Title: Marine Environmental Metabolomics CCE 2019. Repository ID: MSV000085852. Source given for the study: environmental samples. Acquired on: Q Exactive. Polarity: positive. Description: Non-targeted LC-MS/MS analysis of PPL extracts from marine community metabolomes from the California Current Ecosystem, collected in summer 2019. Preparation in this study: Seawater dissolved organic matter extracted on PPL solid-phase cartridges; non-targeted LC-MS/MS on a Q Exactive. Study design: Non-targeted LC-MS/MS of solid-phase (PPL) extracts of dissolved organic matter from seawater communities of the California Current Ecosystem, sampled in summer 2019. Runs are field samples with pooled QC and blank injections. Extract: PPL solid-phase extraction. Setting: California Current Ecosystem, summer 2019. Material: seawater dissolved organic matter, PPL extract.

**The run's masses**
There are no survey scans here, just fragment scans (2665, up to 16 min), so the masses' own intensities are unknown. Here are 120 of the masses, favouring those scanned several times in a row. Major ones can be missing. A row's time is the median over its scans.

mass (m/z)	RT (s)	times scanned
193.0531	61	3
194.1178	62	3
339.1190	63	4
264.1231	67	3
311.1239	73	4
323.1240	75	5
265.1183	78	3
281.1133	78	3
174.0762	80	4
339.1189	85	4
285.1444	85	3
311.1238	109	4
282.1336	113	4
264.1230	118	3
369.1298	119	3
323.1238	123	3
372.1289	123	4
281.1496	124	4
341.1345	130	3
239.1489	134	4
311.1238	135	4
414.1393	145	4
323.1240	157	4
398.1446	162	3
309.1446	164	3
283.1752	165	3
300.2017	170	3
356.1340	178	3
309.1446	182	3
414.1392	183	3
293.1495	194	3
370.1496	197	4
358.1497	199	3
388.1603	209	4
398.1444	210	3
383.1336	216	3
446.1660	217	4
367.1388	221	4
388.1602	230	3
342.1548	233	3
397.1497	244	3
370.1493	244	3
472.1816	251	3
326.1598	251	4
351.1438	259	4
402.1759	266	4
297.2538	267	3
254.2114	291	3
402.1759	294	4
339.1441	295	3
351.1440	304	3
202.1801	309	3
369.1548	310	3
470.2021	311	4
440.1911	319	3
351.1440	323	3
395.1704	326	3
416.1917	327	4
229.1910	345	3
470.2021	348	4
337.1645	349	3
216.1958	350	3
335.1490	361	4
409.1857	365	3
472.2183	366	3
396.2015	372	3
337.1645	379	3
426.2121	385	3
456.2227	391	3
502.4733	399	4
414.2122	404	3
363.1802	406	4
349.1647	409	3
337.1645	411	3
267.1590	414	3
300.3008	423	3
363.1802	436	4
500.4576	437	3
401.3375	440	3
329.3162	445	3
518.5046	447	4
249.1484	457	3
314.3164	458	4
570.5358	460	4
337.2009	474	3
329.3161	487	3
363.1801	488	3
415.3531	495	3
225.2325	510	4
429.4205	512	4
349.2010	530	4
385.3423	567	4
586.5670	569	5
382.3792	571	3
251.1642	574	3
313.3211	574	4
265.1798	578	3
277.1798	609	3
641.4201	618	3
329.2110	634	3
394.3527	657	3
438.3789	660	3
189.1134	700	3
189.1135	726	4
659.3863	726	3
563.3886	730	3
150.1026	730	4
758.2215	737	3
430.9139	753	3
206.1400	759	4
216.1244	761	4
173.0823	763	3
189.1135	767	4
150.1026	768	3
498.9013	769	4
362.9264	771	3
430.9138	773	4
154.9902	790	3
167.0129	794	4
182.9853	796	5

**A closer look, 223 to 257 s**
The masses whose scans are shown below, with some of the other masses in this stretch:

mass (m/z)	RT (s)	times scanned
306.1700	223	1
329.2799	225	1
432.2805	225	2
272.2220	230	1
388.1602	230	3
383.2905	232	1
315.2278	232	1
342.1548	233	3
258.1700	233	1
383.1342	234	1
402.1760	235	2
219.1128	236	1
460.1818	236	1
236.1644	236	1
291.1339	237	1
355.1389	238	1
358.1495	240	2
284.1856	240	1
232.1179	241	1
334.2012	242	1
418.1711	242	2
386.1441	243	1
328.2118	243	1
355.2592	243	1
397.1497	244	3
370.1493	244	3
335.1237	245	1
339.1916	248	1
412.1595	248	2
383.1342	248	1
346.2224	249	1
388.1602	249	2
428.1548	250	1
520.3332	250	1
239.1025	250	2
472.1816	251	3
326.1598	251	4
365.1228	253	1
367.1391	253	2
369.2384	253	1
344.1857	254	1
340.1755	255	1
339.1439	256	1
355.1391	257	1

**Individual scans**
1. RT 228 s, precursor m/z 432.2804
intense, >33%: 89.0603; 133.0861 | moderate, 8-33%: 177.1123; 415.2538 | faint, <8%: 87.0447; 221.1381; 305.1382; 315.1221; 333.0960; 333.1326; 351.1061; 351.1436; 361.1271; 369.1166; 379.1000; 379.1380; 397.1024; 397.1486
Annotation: Likely Nonaethylene glycol, OCCOCCOCCOCCOCCOCCOCCOCCOCCO (C18H38O10, [M+NH4]+). (p = 0.85).
Possible structures for C18H38O10 [M+NH4]+ (probability): Nonaethylene glycol, OCCOCCOCCOCCOCCOCCOCCOCCOCCO, p=0.85; none of these, p=0.15
Peak assignments: 177.1123 = C8H17O4+ from *CCOCCOCCOCCO; 133.0861 = C6H13O3+ from *CCOCCOCCO; 89.0603 = C4H9O2+ from *CCOCCO; 87.0447 = C4H7O2+

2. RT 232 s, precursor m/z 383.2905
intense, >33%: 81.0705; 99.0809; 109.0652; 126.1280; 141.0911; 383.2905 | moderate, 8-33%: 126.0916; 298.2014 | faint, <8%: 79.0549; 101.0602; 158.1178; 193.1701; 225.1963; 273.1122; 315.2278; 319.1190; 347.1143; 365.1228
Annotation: Tentative composition C21H39N2O4+. (p = 0.83).
Peak assignments: 383.2905 = C21H39N2O4+ precursor; 315.2278 = C16H31N2O4+ loss of C5H8; 298.2014 = C16H28NO4+ loss of C5H11N; 225.1963 = C13H25N2O+; 193.1701 = C12H21N2+; 158.1178 = C8H16NO2+; 141.0911 = C8H13O2+; 126.1280 = C8H16N+; 126.0916 = C7H12NO+; 109.0652 = C7H9O+; 101.0602 = C5H9O2+; 99.0809 = C6H11O+; 81.0705 = C6H9+; 79.0549 = C6H7+

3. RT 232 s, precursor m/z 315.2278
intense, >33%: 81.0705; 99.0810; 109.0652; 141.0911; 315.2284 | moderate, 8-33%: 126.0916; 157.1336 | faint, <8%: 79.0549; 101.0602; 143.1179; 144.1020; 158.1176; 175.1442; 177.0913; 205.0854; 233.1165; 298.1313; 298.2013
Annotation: Composition C16H31N2O4+; not identified further. (p = 0.95).
Peak assignments: 315.2284 = C16H31N2O4+ precursor; 158.1176 = C8H16NO2+; 157.1336 = C8H17N2O+; 141.0911 = C8H13O2+; 126.0916 = C7H12NO+; 109.0652 = C7H9O+; 101.0602 = C5H9O2+; 99.0810 = C6H11O+; 81.0705 = C6H9+; 79.0549 = C6H7+

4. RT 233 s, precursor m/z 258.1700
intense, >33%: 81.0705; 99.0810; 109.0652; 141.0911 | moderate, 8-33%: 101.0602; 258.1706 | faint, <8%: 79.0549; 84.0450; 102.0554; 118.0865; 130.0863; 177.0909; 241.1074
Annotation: Composition C13H24NO4+; not identified further. (p = 0.99).
Peak assignments: 258.1706 = C13H24NO4+ precursor; 141.0911 = C8H13O2+; 118.0865 = C5H12NO2+; 109.0652 = C7H9O+; 102.0554 = C4H8NO2+; 101.0602 = C5H9O2+; 99.0810 = C6H11O+; 81.0705 = C6H9+; 79.0549 = C6H7+

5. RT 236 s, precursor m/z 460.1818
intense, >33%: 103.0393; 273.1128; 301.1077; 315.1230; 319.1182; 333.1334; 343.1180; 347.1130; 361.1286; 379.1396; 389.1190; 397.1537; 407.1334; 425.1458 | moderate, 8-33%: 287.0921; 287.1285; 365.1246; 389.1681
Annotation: Composition C20H30NO11+; not identified further. (p = 0.99).
Peak assignments: 425.1458 = C20H25O10+ loss of H2O + NH3; 389.1681 = C17H27NO9+•; 379.1396 = C19H23O8+; 365.1246 = C18H21O8+; 361.1286 = C19H21O7+; 347.1130 = C18H19O7+; 343.1180 = C19H19O6+; 333.1334 = C18H21O6+; 319.1182 = C17H19O6+; 315.1230 = C18H19O5+; 301.1077 = C17H17O5+; 287.1285 = C17H19O4+; 103.0393 = C4H7O3+

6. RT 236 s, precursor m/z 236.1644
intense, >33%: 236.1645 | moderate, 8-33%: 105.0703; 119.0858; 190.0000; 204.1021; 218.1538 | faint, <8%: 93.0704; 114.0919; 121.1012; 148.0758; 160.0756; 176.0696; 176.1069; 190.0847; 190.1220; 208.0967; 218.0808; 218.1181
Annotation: Tentative composition C14H22NO2+.

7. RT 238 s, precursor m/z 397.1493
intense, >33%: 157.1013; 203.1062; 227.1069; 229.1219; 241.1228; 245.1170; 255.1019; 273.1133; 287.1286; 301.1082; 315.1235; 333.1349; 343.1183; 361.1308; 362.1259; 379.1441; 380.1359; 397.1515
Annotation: Ion C19H25O9+, likely [M+H]+ of C19H24O9; structure open. (p = 0.97).
Peak assignments: 397.1515 = C19H25O9+ precursor; 343.1183 = C19H19O6+ loss of 3 H2O; 333.1349 = C18H21O6+ loss of CH2O2 + H2O; 315.1235 = C18H19O5+; 301.1082 = C17H17O5+; 287.1286 = C17H19O4+; 273.1133 = C16H17O4+; 255.1019 = C16H15O3+; 241.1228 = C16H17O2+; 227.1069 = C15H15O2+; 157.1013 = C12H13+

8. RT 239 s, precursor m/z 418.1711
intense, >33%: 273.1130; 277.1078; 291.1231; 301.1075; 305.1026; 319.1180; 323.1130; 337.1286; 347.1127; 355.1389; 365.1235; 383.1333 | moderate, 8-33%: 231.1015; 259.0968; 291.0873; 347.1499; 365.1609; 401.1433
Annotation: Composition C18H28NO10+; not identified further. (p = 0.99).
Peak assignments: 365.1235 = C18H21O8+ loss of 2 H2O + NH3; 355.1389 = C17H23O8+ loss of CH5NO2; 347.1127 = C18H19O7+; 337.1286 = C17H21O7+; 323.1130 = C16H19O7+; 319.1180 = C17H19O6+; 305.1026 = C16H17O6+; 301.1075 = C17H17O5+; 291.1231 = C16H19O5+; 291.0873 = C15H15O6+; 277.1078 = C15H17O5+; 273.1130 = C16H17O4+; 259.0968 = C15H15O4+

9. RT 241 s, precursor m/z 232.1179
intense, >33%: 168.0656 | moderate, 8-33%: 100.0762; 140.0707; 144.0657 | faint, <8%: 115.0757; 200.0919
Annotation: Ion C10H18NO5+, likely [M+H]+ of C10H17NO5; structure open. (p = 0.87).
Peak assignments: 168.0656 = C8H10NO3+; 144.0657 = C6H10NO3+ loss of C4H8O2; 140.0707 = C7H10NO2+ loss of C3H8O3; 115.0757 = C6H11O2+; 100.0762 = C5H10NO+

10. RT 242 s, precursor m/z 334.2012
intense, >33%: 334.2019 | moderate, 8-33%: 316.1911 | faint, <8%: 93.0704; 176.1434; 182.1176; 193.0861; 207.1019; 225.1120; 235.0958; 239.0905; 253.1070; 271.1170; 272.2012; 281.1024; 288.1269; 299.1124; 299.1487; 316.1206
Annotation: Ion C19H28NO4+, likely [M+H]+ of C19H27NO4; structure open. (p = 0.76).
Possible structures for C19H27NO4 [M+H]+ (probability): Drotebanol, COc1ccc2c(c1OC)C13CCN(C)C(C2)C1(O)CCC(O)C3, p=0.09; C=C1CC(O)C2C(OC(=O)C2N2CCCCC2)C2C(C)C(=O)CC12, p=0.04; none of these, p=0.87
Peak assignments: 334.2019 = C19H28NO4+ precursor; 316.1911 = C19H26NO3+ loss of H2O; 272.2012 = C18H26NO+ loss of CH2O3; 225.1120 = C12H17O4+; 207.1019 = C12H15O3+; 193.0861 = C11H13O3+; 182.1176 = C10H16NO2+; 176.1434 = C12H18N+; 93.0704 = C7H9+

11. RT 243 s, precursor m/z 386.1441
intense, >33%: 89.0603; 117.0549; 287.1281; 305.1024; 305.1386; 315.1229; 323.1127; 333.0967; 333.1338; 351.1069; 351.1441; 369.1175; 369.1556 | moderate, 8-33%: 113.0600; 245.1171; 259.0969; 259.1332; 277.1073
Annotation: Ion C17H24NO9+, likely [M+NH4]+ of C17H20O9; structure open. (p = 0.93).
Peak assignments: 323.1127 = C16H19O7+ loss of CH5NO2; 305.1024 = C16H17O6+; 277.1073 = C15H17O5+; 259.1332 = C16H19O3+; 259.0969 = C15H15O4+; 245.1171 = C15H17O3+; 117.0549 = C5H9O3+; 113.0600 = C6H9O2+; 89.0603 = C4H9O2+

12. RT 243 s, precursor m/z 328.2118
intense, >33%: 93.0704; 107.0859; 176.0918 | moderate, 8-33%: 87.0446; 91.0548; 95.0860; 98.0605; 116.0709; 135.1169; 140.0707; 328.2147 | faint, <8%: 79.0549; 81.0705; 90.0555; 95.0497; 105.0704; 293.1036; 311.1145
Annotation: Tentative composition C17H30NO5+. (p = 0.89).
Peak assignments: 328.2147 = C17H30NO5+ precursor; 176.0918 = C7H14NO4+; 140.0707 = C7H10NO2+; 135.1169 = C10H15+; 116.0709 = C5H10NO2+; 107.0859 = C8H11+; 98.0605 = C5H8NO+; 95.0860 = C7H11+; 93.0704 = C7H9+; 91.0548 = C7H7+; 90.0555 = C3H8NO2+; 87.0446 = C4H7O2+; 81.0705 = C6H9+; 79.0549 = C6H7+

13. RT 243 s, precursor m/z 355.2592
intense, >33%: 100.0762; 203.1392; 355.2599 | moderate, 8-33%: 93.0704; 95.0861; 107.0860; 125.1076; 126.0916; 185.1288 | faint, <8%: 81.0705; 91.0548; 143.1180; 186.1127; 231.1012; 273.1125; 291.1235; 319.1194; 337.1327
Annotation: Ion C19H35N2O4+, likely [M+H]+ of C19H34N2O4; structure open. (p = 0.77).
Peak assignments: 355.2599 = C19H35N2O4+ precursor; 203.1392 = C9H19N2O3+; 186.1127 = C9H16NO3+; 185.1288 = C9H17N2O2+; 143.1180 = C7H15N2O+; 126.0916 = C7H12NO+; 125.1076 = C7H13N2+; 107.0860 = C8H11+; 100.0762 = C5H10NO+; 95.0861 = C7H11+; 93.0704 = C7H9+

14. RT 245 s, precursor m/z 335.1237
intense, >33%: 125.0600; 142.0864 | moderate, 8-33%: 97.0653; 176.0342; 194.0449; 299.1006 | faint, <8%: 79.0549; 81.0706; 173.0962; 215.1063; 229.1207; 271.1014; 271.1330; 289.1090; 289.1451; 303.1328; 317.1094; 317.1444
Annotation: Tentative composition C16H19N2O6+. (p = 0.80).
Peak assignments: 194.0449 = C9H8NO4+; 176.0342 = C9H6NO3+; 142.0864 = C7H12NO2+; 125.0600 = C7H9O2+; 97.0653 = C6H9O+; 81.0706 = C6H9+; 79.0549 = C6H7+

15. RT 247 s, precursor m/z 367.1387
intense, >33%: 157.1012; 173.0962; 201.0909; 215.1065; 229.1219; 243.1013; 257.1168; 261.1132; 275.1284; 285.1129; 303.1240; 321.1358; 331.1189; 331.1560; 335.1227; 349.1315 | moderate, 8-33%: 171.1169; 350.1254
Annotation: Neutral losses: 2 H2O to 331.1189, CH2O2 + H2O to 303.1240. Small ions: 173.0962 C12H13O+, 171.1169 C13H15+, 157.1012 C12H13+. No confident formula. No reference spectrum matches.

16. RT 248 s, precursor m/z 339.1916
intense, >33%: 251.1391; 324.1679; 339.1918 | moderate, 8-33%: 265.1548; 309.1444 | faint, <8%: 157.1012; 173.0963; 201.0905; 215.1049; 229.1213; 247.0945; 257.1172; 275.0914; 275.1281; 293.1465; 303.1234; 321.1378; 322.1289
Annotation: Tentative composition C17H27N2O5+. This scan alone may not settle the call.

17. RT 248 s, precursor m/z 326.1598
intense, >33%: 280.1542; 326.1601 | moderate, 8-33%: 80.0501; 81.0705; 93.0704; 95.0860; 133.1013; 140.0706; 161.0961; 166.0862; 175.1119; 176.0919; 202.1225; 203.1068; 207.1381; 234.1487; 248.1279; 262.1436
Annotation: Ion C16H24NO6+, likely [M+H]+ of C16H23NO6; structure open. (p = 0.95). Likely class: Carboxylic acids and derivatives.
Possible structures for C16H23NO6 [M+H]+ (probability): COC(=O)CC1C(C(C)=CC=CC(C)C(=O)O)CNC1C(=O)O (in silico), p=0.09; CC(=CC=CC(C)(C)C(=O)O)C1CNC(C(=O)O)C1CC(=O)O, p=0.06; COC(=O)C(C)C=CC=C(C)C1CNC(C(=O)O)C1CC(=O)O (in silico), p=0.03; none of these, p=0.82
Peak assignments: 326.1601 = C16H24NO6+ precursor; 262.1436 = C15H20NO3+ loss of CH2O2 + H2O; 234.1487 = C14H20NO2+ loss of C2H4O4; 207.1381 = C13H19O2+; 203.1068 = C13H15O2+; 202.1225 = C13H16NO+; 176.0919 = C7H14NO4+; 175.1119 = C12H15O+; 166.0862 = C9H12NO2+; 161.0961 = C11H13O+; 140.0706 = C7H10NO2+; 133.1013 = C10H13+; 95.0860 = C7H11+; 93.0704 = C7H9+; 81.0705 = C6H9+; 80.0501 = C5H6N+

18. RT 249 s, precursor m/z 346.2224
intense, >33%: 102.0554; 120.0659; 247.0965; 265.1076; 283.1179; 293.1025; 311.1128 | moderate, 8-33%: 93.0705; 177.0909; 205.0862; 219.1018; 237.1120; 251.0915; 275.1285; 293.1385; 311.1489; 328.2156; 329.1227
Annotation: Ion C17H32NO6+, likely [M+H]+ of C17H31NO6; structure open.

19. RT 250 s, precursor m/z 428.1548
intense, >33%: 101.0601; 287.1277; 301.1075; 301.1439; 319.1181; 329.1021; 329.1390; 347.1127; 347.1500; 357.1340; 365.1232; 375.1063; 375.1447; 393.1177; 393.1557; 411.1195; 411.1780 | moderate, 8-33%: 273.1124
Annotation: Ion C19H26NO10+, likely [M+NH4]+ of C19H22O10; structure open. (p = 0.90).
Peak assignments: 365.1232 = C18H21O8+ loss of CH5NO2; 347.1127 = C18H19O7+; 329.1021 = C18H17O6+; 319.1181 = C17H19O6+; 301.1439 = C18H21O4+; 301.1075 = C17H17O5+; 287.1277 = C17H19O4+; 273.1124 = C16H17O4+; 101.0601 = C5H9O2+

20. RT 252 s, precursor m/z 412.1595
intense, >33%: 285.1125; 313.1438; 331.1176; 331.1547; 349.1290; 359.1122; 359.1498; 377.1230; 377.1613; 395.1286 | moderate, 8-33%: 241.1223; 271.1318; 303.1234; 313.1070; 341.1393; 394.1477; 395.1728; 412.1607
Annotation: Ion C19H26NO9+, likely [M+NH4]+ of C19H22O9; structure open.

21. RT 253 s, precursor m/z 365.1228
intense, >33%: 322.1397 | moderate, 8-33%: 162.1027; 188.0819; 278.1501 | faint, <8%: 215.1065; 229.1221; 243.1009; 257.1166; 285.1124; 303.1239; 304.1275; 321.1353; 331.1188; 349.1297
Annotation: Tentative composition C18H21O8+. This ion alone may not settle the call. Some main peaks are unassigned, so the spectrum may be mixed.

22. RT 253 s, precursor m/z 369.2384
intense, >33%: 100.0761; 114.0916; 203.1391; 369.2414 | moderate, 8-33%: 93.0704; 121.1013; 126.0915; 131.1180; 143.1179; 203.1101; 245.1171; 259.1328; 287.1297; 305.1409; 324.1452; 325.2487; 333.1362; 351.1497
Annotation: Tentative composition C19H33N2O5+. (p = 0.81).
Peak assignments: 369.2414 = C19H33N2O5+ precursor; 325.2487 = C18H33N2O3+ loss of CO2; 259.1328 = C16H19O3+; 203.1391 = C9H19N2O3+; 143.1179 = C7H15N2O+; 131.1180 = C6H15N2O+; 126.0915 = C7H12NO+; 121.1013 = C9H13+; 114.0916 = C6H12NO+; 100.0761 = C5H10NO+; 93.0704 = C7H9+

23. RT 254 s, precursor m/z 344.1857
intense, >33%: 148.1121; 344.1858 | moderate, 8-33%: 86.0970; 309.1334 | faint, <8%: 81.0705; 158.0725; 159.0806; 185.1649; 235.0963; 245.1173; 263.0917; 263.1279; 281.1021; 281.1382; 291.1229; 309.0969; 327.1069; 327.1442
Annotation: Tentative composition C20H26NO4+. (p = 0.85).
Peak assignments: 344.1858 = C20H26NO4+ precursor; 263.1279 = C15H19O4+ loss of C5H7N; 245.1173 = C15H17O3+ loss of C5H9NO; 235.0963 = C13H15O4+; 159.0806 = C11H11O+; 148.1121 = C10H14N+; 86.0970 = C5H12N+; 81.0705 = C6H9+

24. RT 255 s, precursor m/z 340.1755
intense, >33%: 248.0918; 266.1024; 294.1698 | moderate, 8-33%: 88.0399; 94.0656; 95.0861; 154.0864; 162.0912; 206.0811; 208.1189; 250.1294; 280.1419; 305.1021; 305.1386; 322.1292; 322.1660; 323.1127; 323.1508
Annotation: Neutral losses: NH3 to 323.1508, H2O + NH3 to 305.1386, CH2O2 to 294.1698. Small ions: 154.0864 C8H12NO2+, 95.0861 C7H11+, 94.0656 C6H8N+, 88.0399 C3H6NO2+. No confident formula. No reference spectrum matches.

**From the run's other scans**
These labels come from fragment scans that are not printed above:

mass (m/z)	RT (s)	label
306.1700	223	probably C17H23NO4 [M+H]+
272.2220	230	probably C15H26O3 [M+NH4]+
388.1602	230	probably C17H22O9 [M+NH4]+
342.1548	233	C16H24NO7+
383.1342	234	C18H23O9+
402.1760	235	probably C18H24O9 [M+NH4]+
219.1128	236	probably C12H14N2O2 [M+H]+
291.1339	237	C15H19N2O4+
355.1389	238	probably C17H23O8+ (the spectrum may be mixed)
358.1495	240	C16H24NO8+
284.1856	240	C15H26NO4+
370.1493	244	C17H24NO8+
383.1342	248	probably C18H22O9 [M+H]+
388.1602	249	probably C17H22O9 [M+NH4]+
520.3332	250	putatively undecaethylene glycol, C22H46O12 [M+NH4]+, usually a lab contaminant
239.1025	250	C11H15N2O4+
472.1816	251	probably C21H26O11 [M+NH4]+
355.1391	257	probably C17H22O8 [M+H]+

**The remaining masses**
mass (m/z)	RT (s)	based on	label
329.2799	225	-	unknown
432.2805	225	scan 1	likely Nonaethylene glycol, C18H38O10 [M+NH4]+, usually a lab contaminant
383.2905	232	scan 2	tentatively C21H39N2O4+
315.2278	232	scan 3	C16H31N2O4+
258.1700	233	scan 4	C13H24NO4+
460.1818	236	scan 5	C20H30NO11+
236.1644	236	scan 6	tentatively C14H22NO2+
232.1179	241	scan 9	probably C10H17NO5 [M+H]+
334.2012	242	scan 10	probably C19H27NO4 [M+H]+
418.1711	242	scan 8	C18H28NO10+
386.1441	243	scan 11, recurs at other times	probably C17H20O9 [M+NH4]+ (perhaps background, or a peak's tail)
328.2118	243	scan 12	tentatively C17H30NO5+
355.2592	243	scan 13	probably C19H34N2O4 [M+H]+
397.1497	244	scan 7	probably C19H24O9 [M+H]+
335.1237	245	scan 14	tentatively C16H19N2O6+
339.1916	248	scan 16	tentatively C17H27N2O5+
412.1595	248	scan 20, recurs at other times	probably C19H22O9 [M+NH4]+ (perhaps background, or a peak's tail)
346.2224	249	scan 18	probably C17H31NO6 [M+H]+
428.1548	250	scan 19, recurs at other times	probably C19H22O10 [M+NH4]+ (perhaps background, or a peak's tail)
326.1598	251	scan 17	probably C16H23NO6 [M+H]+
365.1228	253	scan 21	tentatively C18H21O8+ (the spectrum may be mixed)
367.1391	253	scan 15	unknown
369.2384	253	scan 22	tentatively C19H33N2O5+
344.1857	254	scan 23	tentatively C20H26NO4+
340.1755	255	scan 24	unknown
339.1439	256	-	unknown